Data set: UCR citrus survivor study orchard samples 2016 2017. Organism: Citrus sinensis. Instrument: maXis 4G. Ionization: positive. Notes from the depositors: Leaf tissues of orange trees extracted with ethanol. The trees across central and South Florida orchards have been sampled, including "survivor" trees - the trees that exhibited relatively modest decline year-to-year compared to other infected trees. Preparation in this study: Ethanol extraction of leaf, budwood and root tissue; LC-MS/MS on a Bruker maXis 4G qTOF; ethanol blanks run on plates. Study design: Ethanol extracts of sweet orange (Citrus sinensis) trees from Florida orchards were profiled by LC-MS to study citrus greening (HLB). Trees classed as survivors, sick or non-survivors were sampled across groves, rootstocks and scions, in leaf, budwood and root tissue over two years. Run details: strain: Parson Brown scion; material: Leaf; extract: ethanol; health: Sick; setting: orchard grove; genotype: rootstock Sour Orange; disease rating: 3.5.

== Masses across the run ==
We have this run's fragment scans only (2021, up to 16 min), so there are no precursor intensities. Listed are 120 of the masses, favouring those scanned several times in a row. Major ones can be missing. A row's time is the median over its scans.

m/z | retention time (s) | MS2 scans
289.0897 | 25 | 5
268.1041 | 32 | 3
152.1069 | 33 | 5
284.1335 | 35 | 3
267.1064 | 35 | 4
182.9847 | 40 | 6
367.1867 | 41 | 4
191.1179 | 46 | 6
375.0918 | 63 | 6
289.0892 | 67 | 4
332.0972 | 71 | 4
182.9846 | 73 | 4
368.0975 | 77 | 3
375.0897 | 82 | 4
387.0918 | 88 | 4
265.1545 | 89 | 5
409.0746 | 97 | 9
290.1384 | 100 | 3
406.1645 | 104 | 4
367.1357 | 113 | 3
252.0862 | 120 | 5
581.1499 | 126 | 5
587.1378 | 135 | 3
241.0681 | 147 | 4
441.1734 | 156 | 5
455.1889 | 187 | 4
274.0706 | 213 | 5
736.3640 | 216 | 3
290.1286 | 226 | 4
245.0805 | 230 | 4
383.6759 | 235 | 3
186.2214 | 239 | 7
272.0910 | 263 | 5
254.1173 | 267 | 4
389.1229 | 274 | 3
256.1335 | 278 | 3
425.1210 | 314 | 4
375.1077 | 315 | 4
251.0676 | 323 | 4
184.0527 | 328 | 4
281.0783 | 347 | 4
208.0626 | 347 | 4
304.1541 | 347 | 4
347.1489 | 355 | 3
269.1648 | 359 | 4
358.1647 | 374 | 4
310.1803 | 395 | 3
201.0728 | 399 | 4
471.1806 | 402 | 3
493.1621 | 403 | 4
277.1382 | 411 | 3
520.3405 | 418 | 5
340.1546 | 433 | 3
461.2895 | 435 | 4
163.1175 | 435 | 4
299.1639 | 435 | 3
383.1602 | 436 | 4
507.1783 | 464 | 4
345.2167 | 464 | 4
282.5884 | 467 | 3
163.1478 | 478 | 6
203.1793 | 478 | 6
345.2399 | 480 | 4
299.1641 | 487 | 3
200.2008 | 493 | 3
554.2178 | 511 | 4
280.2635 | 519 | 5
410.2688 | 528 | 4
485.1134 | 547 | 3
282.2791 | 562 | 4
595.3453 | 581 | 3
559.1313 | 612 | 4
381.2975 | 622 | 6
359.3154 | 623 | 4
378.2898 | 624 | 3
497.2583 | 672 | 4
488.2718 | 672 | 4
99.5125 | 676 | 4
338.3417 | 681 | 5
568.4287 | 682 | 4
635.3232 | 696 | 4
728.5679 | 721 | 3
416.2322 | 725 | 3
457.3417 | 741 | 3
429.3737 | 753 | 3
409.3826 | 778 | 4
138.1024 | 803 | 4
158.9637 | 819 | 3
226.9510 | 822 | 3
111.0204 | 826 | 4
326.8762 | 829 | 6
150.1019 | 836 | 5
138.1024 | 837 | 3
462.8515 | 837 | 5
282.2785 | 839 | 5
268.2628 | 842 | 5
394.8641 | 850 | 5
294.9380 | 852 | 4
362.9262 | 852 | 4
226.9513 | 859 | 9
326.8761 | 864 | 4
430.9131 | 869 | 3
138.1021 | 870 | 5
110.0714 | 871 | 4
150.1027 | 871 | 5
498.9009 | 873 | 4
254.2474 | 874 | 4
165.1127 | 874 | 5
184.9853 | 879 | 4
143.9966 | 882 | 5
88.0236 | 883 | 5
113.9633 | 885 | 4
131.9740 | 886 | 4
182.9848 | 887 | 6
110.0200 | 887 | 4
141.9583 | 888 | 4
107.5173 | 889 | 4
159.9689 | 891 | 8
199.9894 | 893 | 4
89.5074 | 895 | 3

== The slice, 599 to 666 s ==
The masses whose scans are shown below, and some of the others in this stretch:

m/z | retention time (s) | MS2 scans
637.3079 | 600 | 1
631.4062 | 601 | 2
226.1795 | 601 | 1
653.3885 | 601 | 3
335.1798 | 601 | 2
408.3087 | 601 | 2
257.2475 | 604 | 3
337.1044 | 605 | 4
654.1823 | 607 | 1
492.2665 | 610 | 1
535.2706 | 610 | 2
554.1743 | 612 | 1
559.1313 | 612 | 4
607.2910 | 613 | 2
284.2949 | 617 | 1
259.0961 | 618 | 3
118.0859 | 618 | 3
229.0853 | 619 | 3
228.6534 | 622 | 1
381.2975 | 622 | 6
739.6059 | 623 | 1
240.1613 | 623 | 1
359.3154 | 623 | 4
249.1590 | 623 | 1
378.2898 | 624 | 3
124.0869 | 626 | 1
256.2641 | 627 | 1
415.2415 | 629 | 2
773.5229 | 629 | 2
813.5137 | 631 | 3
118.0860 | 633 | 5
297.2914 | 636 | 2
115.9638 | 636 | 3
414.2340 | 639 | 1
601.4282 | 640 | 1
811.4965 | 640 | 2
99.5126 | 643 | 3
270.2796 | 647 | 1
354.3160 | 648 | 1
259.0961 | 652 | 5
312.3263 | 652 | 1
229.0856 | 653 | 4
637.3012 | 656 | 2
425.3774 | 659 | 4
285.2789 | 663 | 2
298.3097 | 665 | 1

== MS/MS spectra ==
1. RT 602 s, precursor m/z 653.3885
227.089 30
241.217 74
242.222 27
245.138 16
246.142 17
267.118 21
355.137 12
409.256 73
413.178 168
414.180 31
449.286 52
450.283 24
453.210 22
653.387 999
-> Likely formula C33H58O11 ([M+Na]+, ion C33H58NaO11+).
Assigned peaks: 227.089 C9H16NaO5+; 245.138 C12H21O5+; 413.178 C18H30NaO9+; 449.286 C24H42NaO6+; 653.387 C33H58NaO11+ precursor

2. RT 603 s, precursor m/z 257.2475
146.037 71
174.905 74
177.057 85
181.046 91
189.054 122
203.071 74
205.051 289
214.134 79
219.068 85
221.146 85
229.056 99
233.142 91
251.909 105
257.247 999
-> Ion formula probably C16H33O2+. This scan alone may not settle the call.

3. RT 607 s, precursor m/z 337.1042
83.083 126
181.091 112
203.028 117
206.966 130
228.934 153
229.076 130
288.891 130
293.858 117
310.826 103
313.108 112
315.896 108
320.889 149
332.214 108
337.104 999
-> Ion formula probably C18H18NaO5+. This scan alone may not settle the call. Much of the strong signal is not assigned to this ion.

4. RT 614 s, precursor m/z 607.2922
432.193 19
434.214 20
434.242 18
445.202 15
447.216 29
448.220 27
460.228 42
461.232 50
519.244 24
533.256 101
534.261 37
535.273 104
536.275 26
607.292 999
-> Likely formula C36H38N4O5 ([M+H]+, ion C36H39N4O5+). Class: Tetrapyrroles and derivatives. This scan alone may not settle the call.
Assigned peaks: 434.242 C26H32N3O3+; 461.232 C30H29N4O+; 533.256 C35H35NO4+•; 607.292 C36H39N4O5+ precursor

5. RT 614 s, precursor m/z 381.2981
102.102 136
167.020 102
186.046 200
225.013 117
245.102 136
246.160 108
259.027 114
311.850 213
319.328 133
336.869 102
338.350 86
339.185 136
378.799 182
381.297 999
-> Ion formula probably C23H41O4+. This scan alone may not settle the call. Much of the strong signal is not assigned to this ion.

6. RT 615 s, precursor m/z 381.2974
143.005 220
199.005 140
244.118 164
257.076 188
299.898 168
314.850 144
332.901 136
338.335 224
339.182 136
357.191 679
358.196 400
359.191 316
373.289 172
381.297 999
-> The ion is C21H42NaO4+. This ion alone may not settle the call. Much of the strong signal is not assigned to this ion.

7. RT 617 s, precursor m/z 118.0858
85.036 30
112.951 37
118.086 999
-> Ion formula probably C5H12NO2+. This scan alone may not settle the call.

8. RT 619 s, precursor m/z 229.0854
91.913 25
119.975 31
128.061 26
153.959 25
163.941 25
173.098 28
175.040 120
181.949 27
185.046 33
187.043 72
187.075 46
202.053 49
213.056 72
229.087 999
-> Precursor loses C2H2O to 187.075.

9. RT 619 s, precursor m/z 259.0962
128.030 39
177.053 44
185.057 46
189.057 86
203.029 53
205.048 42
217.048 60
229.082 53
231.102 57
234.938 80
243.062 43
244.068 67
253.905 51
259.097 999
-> Ion formula probably C15H15O4+.

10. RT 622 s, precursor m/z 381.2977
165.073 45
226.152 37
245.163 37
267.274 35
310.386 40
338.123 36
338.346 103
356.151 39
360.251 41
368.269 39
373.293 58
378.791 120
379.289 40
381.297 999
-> The ion is C21H42NaO4+. This ion alone may not settle the call.

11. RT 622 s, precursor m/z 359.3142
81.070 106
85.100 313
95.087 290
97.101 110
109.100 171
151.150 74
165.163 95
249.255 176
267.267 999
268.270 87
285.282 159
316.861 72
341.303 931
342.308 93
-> Likely the lipid MG 18:0 (C21H42O4, [M+H]+).
Assigned peaks: 81.070 C6H9+; 85.100 C6H13+; 97.101 C7H13+; 109.100 C8H13+; 165.163 C12H21+; 267.267 C18H35O+ (C3H8O3 lost)

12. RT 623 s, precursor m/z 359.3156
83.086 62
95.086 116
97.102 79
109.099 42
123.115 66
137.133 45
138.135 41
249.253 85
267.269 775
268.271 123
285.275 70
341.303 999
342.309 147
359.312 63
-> Likely the lipid MG 18:0 (C21H42O4, [M+H]+).
Assigned peaks: 83.086 C6H11+; 95.086 C7H11+; 97.102 C7H13+; 137.133 C10H17+; 341.303 C21H41O3+ (H2O lost); 359.312 C21H43O4+ precursor

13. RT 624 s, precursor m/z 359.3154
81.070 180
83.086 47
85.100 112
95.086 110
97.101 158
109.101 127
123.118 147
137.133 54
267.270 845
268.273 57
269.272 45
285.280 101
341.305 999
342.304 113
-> Likely formula C21H42O4 ([M+H]+, ion C21H43O4+). This scan alone may not settle the call.
Assigned peaks: 81.070 C6H9+; 83.086 C6H11+; 95.086 C7H11+; 97.101 C7H13+; 109.101 C8H13+; 123.118 C9H15+; 137.133 C10H17+; 341.305 C21H41O3+ (H2O lost)

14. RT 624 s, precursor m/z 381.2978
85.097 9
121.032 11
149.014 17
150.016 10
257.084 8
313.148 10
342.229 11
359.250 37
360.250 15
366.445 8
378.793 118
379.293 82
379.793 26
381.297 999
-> Comes out with scan 11, and the two masses fit one molecule, C21H42O4, as [M+H]+ there and [M+Na]+ here. So this ion is probably C21H42NaO4+.

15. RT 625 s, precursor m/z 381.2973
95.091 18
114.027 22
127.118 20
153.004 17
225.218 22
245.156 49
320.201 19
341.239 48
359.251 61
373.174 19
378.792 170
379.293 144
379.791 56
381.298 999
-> Appears at about the same time as scan 11, and together they fit one molecule, C21H42O4, as [M+H]+ there and [M+Na]+ here. That would make the ion C21H42NaO4+.

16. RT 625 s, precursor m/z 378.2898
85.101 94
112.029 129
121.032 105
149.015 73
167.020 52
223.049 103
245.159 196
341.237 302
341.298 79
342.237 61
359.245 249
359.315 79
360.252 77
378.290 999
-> By mass alone: 85.101 C6H13+.

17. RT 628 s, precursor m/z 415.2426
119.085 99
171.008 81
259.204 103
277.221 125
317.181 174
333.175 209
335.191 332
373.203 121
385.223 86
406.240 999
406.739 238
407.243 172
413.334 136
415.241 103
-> By mass alone: 119.085 C9H11+.

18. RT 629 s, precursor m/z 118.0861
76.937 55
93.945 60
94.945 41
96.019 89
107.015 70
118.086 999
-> The ion is C5H12NO2+.

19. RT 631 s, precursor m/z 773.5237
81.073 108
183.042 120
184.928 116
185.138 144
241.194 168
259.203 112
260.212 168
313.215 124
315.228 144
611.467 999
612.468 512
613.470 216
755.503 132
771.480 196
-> Unknown.

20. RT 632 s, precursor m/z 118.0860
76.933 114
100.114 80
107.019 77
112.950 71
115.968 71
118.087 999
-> Ion formula probably C5H12NO2+.

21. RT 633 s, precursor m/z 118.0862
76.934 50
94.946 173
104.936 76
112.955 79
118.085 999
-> The ion is C5H12NO2+.

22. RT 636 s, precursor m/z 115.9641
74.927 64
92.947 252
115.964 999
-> Reads as inorganic or metal-containing ion. This scan alone may not settle the call.

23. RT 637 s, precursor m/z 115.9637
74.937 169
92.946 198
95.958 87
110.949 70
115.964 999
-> Reads as inorganic or metal-containing ion.

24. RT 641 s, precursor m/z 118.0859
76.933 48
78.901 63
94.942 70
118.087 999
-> Ion formula probably C5H12NO2+.

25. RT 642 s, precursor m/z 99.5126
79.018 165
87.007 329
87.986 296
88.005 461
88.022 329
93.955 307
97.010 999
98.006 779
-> Not annotated.

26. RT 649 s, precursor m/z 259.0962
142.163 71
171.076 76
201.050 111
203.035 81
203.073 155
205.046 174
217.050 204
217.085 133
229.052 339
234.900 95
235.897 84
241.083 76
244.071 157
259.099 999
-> Precursor loses C2H2O to 217.085.

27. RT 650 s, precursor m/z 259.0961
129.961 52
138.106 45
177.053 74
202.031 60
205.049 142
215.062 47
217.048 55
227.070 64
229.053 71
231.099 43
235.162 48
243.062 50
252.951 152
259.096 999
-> Likely formula C15H14O4 ([M+H]+, ion C15H15O4+).

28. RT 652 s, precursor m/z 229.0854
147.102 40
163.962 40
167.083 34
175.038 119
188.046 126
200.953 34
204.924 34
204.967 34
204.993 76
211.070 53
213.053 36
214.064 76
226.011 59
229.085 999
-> The ion is C14H13O3+.

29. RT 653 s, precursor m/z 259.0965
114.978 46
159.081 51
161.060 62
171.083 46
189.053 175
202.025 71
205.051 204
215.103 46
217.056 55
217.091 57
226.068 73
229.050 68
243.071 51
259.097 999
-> The ion is C15H15O4+. This scan alone may not settle the call.

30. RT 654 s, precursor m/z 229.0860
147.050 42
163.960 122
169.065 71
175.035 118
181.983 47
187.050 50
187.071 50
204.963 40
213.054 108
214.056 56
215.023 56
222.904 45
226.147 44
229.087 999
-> The ion is C14H13O3+. This scan alone may not settle the call.

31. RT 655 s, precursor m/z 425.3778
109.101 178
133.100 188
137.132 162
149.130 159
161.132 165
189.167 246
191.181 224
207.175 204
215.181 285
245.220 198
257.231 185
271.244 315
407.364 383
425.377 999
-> The ion is C30H49O+.

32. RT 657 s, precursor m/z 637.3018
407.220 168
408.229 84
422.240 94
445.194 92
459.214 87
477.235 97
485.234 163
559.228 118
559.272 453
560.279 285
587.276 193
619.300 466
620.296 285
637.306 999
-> No annotation.

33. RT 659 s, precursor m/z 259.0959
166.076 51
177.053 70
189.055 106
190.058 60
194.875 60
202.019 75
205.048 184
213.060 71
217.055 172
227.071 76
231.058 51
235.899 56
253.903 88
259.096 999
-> Ion formula probably C15H15O4+.

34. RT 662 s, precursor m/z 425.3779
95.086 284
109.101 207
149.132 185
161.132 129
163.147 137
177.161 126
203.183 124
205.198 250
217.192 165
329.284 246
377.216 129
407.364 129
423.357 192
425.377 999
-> The ion is C30H49O+.

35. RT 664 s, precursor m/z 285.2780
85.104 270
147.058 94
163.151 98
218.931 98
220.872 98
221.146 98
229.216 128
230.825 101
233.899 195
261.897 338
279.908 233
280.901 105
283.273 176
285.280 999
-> Ion formula probably C18H37O2+. This scan alone may not settle the call. Much of the strong signal is not assigned to this ion.

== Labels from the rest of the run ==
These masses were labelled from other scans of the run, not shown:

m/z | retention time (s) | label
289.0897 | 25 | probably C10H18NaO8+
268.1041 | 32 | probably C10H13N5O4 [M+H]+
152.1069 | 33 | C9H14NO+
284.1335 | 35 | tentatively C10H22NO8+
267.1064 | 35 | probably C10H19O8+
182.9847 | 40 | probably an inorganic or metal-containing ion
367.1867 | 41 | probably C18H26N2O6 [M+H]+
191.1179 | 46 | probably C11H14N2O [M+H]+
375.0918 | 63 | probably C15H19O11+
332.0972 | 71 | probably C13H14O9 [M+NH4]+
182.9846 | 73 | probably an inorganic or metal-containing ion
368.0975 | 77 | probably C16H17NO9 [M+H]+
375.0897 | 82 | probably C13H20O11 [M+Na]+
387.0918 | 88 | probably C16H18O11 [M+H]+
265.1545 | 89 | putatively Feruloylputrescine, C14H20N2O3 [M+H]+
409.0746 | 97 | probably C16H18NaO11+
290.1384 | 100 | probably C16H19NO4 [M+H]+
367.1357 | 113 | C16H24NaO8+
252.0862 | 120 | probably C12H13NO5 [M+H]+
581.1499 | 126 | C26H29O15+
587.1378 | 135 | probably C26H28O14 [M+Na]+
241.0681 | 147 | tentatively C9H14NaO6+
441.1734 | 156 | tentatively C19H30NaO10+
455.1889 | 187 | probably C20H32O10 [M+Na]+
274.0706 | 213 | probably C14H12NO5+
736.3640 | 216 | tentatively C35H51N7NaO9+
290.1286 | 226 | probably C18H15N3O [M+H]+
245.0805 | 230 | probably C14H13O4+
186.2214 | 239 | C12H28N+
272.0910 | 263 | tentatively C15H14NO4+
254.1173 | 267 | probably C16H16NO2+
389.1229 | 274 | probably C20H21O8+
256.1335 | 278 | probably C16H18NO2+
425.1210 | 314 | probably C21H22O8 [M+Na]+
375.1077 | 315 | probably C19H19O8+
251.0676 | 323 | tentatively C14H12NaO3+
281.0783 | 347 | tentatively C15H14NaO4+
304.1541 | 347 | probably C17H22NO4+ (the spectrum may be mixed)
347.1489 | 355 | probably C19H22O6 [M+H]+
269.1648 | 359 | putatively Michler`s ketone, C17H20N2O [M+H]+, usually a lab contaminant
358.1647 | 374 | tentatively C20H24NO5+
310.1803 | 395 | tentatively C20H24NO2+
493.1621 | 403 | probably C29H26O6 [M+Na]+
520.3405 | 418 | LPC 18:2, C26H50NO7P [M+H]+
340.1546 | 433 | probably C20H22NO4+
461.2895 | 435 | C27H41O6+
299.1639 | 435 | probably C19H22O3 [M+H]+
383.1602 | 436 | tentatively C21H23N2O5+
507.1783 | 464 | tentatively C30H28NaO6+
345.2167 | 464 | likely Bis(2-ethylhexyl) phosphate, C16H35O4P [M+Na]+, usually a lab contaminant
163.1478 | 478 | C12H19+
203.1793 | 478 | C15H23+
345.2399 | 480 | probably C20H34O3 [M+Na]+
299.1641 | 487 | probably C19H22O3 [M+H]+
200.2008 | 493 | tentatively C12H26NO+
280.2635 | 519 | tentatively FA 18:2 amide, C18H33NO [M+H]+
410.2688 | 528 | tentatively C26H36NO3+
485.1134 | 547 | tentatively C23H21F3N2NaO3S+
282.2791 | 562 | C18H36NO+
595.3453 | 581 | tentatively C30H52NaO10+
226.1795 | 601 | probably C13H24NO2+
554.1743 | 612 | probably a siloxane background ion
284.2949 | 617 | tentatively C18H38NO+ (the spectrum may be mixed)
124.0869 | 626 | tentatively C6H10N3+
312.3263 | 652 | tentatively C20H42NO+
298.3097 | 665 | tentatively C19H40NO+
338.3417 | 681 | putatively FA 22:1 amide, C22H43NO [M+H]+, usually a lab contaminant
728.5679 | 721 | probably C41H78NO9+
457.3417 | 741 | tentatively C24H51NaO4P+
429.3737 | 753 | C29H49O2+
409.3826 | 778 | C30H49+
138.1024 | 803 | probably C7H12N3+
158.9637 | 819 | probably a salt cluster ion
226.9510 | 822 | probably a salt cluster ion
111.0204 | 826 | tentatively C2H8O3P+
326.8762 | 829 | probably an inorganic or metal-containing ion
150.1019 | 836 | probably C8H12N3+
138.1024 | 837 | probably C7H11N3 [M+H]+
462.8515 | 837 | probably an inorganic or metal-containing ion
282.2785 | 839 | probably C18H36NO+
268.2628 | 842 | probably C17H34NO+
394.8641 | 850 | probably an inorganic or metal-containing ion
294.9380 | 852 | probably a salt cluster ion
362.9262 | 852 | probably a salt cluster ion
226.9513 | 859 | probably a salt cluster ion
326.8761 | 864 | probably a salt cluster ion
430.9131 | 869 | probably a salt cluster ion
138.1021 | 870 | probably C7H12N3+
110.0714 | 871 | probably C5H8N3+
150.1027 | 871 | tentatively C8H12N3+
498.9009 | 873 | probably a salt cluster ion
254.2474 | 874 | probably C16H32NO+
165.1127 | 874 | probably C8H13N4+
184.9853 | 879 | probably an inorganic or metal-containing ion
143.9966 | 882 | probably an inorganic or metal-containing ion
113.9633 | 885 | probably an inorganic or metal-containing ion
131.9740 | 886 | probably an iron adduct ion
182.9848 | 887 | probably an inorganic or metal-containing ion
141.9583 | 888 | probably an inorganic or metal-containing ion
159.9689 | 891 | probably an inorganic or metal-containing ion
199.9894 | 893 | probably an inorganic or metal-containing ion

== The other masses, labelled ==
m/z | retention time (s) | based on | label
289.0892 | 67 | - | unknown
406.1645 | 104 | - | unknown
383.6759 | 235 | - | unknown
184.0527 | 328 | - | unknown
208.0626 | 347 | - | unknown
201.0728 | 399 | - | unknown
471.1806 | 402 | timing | probably [M+H]+ of the molecule that gives 493.1621 (C29H26O6)
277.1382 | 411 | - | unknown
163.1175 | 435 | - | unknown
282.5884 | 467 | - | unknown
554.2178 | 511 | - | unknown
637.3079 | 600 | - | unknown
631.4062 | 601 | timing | probably [M+H]+ of the molecule that gives 653.3885 (C33H58O11)
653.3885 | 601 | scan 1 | probably C33H58O11 [M+Na]+
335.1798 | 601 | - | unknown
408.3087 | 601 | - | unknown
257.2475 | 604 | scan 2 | tentatively C16H33O2+
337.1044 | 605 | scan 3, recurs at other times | tentatively C18H18NaO5+ (the spectrum may be mixed) (perhaps background, or a peak's tail)
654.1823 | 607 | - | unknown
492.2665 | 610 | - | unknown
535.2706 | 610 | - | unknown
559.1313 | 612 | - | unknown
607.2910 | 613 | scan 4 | probably C36H38N4O5 [M+H]+
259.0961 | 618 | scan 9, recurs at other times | tentatively C15H15O4+ (perhaps background, or a peak's tail)
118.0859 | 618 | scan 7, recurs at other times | tentatively C5H12NO2+ (perhaps background, or a peak's tail)
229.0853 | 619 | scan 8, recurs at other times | unknown (perhaps background, or a peak's tail)
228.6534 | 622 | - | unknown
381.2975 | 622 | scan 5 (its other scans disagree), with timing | tentatively C23H41O4+ (the spectrum may be mixed), though it may just be [M+Na]+ of the molecule that gives 359.3154 (likely MG 18:0)
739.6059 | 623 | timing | probably [2M+Na]+ of the molecule that gives 359.3154 (likely MG 18:0)
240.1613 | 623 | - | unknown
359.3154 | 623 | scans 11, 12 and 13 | likely MG 18:0, C21H42O4 [M+H]+
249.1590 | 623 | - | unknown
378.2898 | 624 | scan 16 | unknown
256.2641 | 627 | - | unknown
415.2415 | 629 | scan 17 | unknown
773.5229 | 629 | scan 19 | unknown
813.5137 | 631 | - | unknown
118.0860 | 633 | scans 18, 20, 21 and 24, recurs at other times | probably C5H12NO2+ (perhaps background, or a peak's tail)
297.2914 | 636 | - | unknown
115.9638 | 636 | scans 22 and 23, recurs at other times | probably an inorganic or metal-containing ion (perhaps background, or a peak's tail)
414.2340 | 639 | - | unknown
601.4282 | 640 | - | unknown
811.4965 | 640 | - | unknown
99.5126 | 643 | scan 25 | unknown
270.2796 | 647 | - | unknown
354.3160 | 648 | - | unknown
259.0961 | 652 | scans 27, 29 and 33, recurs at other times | probably C15H14O4 [M+H]+ (perhaps background, or a peak's tail)
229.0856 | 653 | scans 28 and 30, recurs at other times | probably C14H13O3+ (perhaps background, or a peak's tail)
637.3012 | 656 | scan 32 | unknown
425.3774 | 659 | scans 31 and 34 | probably C30H49O+
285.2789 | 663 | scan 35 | tentatively C18H37O2+ (the spectrum may be mixed)
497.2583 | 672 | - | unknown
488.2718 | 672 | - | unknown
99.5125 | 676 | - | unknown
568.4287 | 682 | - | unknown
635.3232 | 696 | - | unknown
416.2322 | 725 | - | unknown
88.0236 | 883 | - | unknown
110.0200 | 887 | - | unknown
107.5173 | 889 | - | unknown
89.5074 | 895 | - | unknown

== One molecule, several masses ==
- At 403 s, 2 masses probably come from one molecule, C29H26O6: 493.1621 [M+Na]+ and 471.1806 [M+H]+.
- At 601 s, 2 masses probably come from one molecule, C33H58O11: 653.3885 [M+Na]+ and 631.4062 [M+H]+.
- At 623 s, 2 masses probably come from one molecule, likely MG 18:0 (C21H42O4): 359.3154 [M+H]+ and 739.6059 [2M+Na]+.